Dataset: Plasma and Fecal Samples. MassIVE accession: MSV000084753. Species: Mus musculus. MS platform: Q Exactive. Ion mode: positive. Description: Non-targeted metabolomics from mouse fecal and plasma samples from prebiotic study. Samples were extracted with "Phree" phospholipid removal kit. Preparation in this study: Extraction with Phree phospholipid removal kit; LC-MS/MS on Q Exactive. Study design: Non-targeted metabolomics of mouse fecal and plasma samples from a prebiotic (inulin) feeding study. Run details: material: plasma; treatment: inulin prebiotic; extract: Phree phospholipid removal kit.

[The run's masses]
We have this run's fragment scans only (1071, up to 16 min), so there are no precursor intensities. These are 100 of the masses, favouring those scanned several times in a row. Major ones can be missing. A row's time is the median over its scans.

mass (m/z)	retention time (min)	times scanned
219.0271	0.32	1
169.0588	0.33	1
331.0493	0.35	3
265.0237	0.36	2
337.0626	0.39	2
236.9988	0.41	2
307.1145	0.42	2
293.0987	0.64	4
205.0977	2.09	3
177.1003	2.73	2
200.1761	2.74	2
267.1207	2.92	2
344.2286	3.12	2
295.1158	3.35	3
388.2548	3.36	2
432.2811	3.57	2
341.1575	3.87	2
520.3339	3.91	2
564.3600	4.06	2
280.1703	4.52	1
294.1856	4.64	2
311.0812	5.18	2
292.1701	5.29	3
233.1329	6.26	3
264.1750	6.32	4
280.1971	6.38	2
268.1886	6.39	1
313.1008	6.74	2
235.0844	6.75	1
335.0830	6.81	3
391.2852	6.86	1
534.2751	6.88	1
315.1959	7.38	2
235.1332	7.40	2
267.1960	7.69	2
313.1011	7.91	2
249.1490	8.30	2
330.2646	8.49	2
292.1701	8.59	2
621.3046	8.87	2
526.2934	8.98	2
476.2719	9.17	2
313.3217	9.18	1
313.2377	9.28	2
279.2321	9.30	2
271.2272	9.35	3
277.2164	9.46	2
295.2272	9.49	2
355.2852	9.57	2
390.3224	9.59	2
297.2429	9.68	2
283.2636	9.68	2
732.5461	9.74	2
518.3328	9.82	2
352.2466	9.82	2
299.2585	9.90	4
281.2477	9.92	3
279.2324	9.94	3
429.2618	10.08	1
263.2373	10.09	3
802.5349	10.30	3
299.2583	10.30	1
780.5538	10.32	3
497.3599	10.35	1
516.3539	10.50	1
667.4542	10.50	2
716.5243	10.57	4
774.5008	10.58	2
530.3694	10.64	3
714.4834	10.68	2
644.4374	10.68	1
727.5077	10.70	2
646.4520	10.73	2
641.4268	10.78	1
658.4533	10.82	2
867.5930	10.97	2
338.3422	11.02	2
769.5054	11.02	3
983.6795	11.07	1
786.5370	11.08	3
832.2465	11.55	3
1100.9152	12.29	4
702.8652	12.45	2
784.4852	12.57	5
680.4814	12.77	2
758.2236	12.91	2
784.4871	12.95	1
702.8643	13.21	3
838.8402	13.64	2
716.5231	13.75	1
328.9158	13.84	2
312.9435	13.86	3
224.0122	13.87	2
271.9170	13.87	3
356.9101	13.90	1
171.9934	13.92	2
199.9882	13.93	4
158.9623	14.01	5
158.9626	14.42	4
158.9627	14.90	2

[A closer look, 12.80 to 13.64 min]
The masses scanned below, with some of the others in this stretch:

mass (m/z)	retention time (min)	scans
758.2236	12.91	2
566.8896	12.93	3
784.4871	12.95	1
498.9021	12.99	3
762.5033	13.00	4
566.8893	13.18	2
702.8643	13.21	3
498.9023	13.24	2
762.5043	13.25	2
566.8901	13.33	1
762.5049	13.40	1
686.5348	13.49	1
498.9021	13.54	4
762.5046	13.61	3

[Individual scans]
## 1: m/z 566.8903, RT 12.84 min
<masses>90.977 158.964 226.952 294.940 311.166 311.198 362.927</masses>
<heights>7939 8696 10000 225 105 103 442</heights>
Likely salt cluster ion.

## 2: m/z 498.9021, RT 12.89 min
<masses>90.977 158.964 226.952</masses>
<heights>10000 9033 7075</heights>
Likely salt cluster ion.

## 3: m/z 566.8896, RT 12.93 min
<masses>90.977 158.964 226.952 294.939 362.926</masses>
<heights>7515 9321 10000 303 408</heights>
Likely salt cluster ion.

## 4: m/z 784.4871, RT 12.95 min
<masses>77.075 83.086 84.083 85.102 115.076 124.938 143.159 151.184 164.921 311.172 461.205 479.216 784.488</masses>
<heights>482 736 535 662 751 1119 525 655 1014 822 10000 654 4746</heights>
Small ions: 115.076 C6H11O2+, 85.102 C6H13+, 83.086 C6H11+.

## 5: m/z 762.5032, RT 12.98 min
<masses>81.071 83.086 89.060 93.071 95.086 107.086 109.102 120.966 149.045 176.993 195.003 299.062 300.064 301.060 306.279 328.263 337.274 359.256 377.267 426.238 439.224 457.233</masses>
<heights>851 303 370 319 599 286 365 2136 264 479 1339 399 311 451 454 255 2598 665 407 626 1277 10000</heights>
Tentatively LNAPE 18:2/N-18:2, CCCCCC=CCC=CCCCCCCCC(=O)NCCOP(=O)(O)OCC(O)COC(=O)CCCCCCCC=CCC=CCCCCC or a related isomer (C41H74NO8P, [M+Na]+). This scan alone may not settle the call.
Peaks: 81.071 C6H9+; 95.086 C7H11+; 176.993 C3H7NaO5P+; 195.003 C3H9NaO6P+; 306.279 C18H37NNaO+; 337.274 C21H37O3+; 359.256 C21H36NaO3+; 377.267 C21H38NaO4+; 426.238 C20H38NNaO5P+; 457.233 C21H39NaO7P+

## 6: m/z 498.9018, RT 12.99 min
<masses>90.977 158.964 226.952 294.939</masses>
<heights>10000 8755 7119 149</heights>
Likely salt cluster ion.

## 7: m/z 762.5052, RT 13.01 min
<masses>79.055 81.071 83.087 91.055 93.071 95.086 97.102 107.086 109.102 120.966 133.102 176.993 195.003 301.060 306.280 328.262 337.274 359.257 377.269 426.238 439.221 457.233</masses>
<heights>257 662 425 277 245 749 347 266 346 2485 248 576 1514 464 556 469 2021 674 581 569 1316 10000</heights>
Tentatively LNAPE 18:2/N-18:2, CCCCCC=CCC=CCCCCCCCC(=O)NCCOP(=O)(O)OCC(O)COC(=O)CCCCCCCC=CCC=CCCCCC or a related isomer (C41H74NO8P, [M+Na]+). This scan alone may not settle the call.
Peaks: 81.071 C6H9+; 83.087 C6H11+; 95.086 C7H11+; 176.993 C3H7NaO5P+; 195.003 C3H9NaO6P+; 306.280 C20H36NO+; 328.262 C20H35NNaO+; 337.274 C21H37O3+; 359.257 C21H36NaO3+; 426.238 C20H38NNaO5P+; 457.233 C21H39NaO7P+

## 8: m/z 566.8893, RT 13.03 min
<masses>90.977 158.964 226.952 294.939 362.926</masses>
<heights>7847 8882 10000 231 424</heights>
Likely salt cluster ion.

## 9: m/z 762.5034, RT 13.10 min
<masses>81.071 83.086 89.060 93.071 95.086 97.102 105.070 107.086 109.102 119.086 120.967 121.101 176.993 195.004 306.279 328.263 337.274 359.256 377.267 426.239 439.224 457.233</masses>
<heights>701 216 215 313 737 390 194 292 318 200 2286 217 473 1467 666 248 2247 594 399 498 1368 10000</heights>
Tentatively LNAPE 18:2/N-18:2, CCCCCC=CCC=CCCCCCCCC(=O)NCCOP(=O)(O)OCC(O)COC(=O)CCCCCCCC=CCC=CCCCCC or a related isomer (C41H74NO8P, [M+Na]+).
Peaks: 81.071 C6H9+; 95.086 C7H11+; 176.993 C3H7NaO5P+; 195.004 C3H9NaO6P+; 306.279 C18H37NNaO+; 337.274 C21H37O3+; 359.256 C21H36NaO3+; 426.239 C20H38NNaO5P+; 439.224 C21H37NaO6P+; 457.233 C21H39NaO7P+
Ranked candidates for C41H74NO8P [M+Na]+: LNAPE 18:2/N-18:2, CCCCCC=CCC=CCCCCCCCC(=O)NCCOP(=O)(O)OCC(O)COC(=O)CCCCCCCC=CCC=CCCCCC (0.33); other (0.67)

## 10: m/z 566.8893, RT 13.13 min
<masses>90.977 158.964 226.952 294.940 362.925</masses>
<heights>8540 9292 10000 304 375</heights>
Likely salt cluster ion.

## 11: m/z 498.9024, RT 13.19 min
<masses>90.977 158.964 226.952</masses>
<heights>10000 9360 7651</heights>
Likely salt cluster ion.

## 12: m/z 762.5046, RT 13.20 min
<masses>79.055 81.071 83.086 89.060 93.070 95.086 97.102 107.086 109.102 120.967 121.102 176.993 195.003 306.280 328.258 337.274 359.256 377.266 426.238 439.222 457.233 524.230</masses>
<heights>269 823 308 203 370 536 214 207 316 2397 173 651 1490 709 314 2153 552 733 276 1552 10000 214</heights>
Tentatively LNAPE 18:2/N-18:2, CCCCCC=CCC=CCCCCCCCC(=O)NCCOP(=O)(O)OCC(O)COC(=O)CCCCCCCC=CCC=CCCCCC or a related isomer (C41H74NO8P, [M+Na]+). This scan alone may not settle the call.
Peaks: 81.071 C6H9+; 95.086 C7H11+; 176.993 C3H7NaO5P+; 195.003 C3H9NaO6P+; 306.280 C20H36NO+; 337.274 C21H37O3+; 359.256 C21H36NaO3+; 457.233 C21H39NaO7P+

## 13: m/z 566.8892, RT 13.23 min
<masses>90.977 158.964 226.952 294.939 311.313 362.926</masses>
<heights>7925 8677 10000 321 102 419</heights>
Likely salt cluster ion.

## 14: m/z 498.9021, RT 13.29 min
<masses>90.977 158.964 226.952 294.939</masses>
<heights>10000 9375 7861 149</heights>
Likely salt cluster ion.

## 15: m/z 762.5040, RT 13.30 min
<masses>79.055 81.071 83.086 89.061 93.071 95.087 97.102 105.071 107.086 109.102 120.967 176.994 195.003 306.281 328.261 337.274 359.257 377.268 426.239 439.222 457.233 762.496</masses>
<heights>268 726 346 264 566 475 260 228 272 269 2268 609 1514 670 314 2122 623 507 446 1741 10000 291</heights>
Tentatively LNAPE 18:2/N-18:2, CCCCCC=CCC=CCCCCCCCC(=O)NCCOP(=O)(O)OCC(O)COC(=O)CCCCCCCC=CCC=CCCCCC or a related isomer (C41H74NO8P, [M+Na]+). This scan alone may not settle the call.
Peaks: 81.071 C6H9+; 93.071 C7H9+; 95.087 C7H11+; 176.994 C3H7NaO5P+; 195.003 C3H9NaO6P+; 306.281 C20H36NO+; 337.274 C21H37O3+; 359.257 C21H36NaO3+; 377.268 C21H38NaO4+; 426.239 C20H38NNaO5P+; 439.222 C21H37NaO6P+; 457.233 C21H39NaO7P+

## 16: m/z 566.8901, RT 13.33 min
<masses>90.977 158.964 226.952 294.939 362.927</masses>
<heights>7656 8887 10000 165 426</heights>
Likely salt cluster ion.

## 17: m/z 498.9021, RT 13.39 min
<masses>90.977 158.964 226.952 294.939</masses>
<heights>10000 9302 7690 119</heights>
Likely salt cluster ion.

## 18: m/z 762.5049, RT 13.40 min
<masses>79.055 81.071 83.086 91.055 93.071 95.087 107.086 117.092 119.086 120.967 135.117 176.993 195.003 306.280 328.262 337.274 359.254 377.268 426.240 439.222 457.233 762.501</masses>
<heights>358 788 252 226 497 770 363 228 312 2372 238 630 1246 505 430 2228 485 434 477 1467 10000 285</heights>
Tentatively LNAPE 18:2/N-18:2, CCCCCC=CCC=CCCCCCCCC(=O)NCCOP(=O)(O)OCC(O)COC(=O)CCCCCCCC=CCC=CCCCCC or a related isomer (C41H74NO8P, [M+Na]+).
Peaks: 81.071 C6H9+; 93.071 C7H9+; 95.087 C7H11+; 176.993 C3H7NaO5P+; 195.003 C3H9NaO6P+; 306.280 C20H36NO+; 328.262 C20H35NNaO+; 337.274 C21H37O3+; 377.268 C21H38NaO4+; 426.240 C20H38NNaO5P+; 457.233 C21H39NaO7P+; 762.501 C41H74NNaO8P+ precursor
Ranked candidates for C41H74NO8P [M+Na]+: LNAPE 18:2/N-18:2, CCCCCC=CCC=CCCCCCCCC(=O)NCCOP(=O)(O)OCC(O)COC(=O)CCCCCCCC=CCC=CCCCCC (0.33); other (0.67)

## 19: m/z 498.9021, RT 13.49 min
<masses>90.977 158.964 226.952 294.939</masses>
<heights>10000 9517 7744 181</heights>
Likely salt cluster ion.

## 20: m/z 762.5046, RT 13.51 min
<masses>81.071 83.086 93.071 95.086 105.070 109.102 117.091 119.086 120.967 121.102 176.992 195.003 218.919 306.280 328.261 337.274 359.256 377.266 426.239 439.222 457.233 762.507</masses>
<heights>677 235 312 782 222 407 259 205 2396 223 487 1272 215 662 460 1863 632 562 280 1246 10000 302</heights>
Tentatively LNAPE 18:2/N-18:2, CCCCCC=CCC=CCCCCCCCC(=O)NCCOP(=O)(O)OCC(O)COC(=O)CCCCCCCC=CCC=CCCCCC or a related isomer (C41H74NO8P, [M+Na]+). This scan alone may not settle the call.
Peaks: 81.071 C6H9+; 95.086 C7H11+; 109.102 C8H13+; 176.992 C3H7NaO5P+; 195.003 C3H9NaO6P+; 306.280 C20H36NO+; 328.261 C20H35NNaO+; 337.274 C19H38NaO3+; 359.256 C21H36NaO3+; 457.233 C21H39NaO7P+; 762.507 C41H74NNaO8P+ precursor

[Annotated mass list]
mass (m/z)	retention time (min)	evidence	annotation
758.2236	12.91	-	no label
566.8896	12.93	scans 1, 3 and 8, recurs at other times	probably a salt cluster ion (perhaps background, or a peak's tail)
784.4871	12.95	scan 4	no label
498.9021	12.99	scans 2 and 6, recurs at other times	probably a salt cluster ion (perhaps background, or a peak's tail)
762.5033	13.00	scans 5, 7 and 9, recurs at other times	tentatively LNAPE 18:2/N-18:2 or an isomer, C41H74NO8P [M+Na]+ (perhaps background, or a peak's tail)
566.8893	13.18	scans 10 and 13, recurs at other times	probably a salt cluster ion (perhaps background, or a peak's tail)
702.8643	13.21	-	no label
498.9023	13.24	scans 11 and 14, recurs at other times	probably a salt cluster ion (perhaps background, or a peak's tail)
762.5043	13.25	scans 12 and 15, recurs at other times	tentatively LNAPE 18:2/N-18:2 or an isomer, C41H74NO8P [M+Na]+ (perhaps background, or a peak's tail)
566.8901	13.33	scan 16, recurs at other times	probably a salt cluster ion (perhaps background, or a peak's tail)
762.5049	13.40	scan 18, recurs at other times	tentatively LNAPE 18:2/N-18:2 or an isomer, C41H74NO8P [M+Na]+ (perhaps background, or a peak's tail)
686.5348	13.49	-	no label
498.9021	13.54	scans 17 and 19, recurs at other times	probably a salt cluster ion (perhaps background, or a peak's tail)
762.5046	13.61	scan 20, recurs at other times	tentatively LNAPE 18:2/N-18:2 or an isomer, C41H74NO8P [M+Na]+ (perhaps background, or a peak's tail)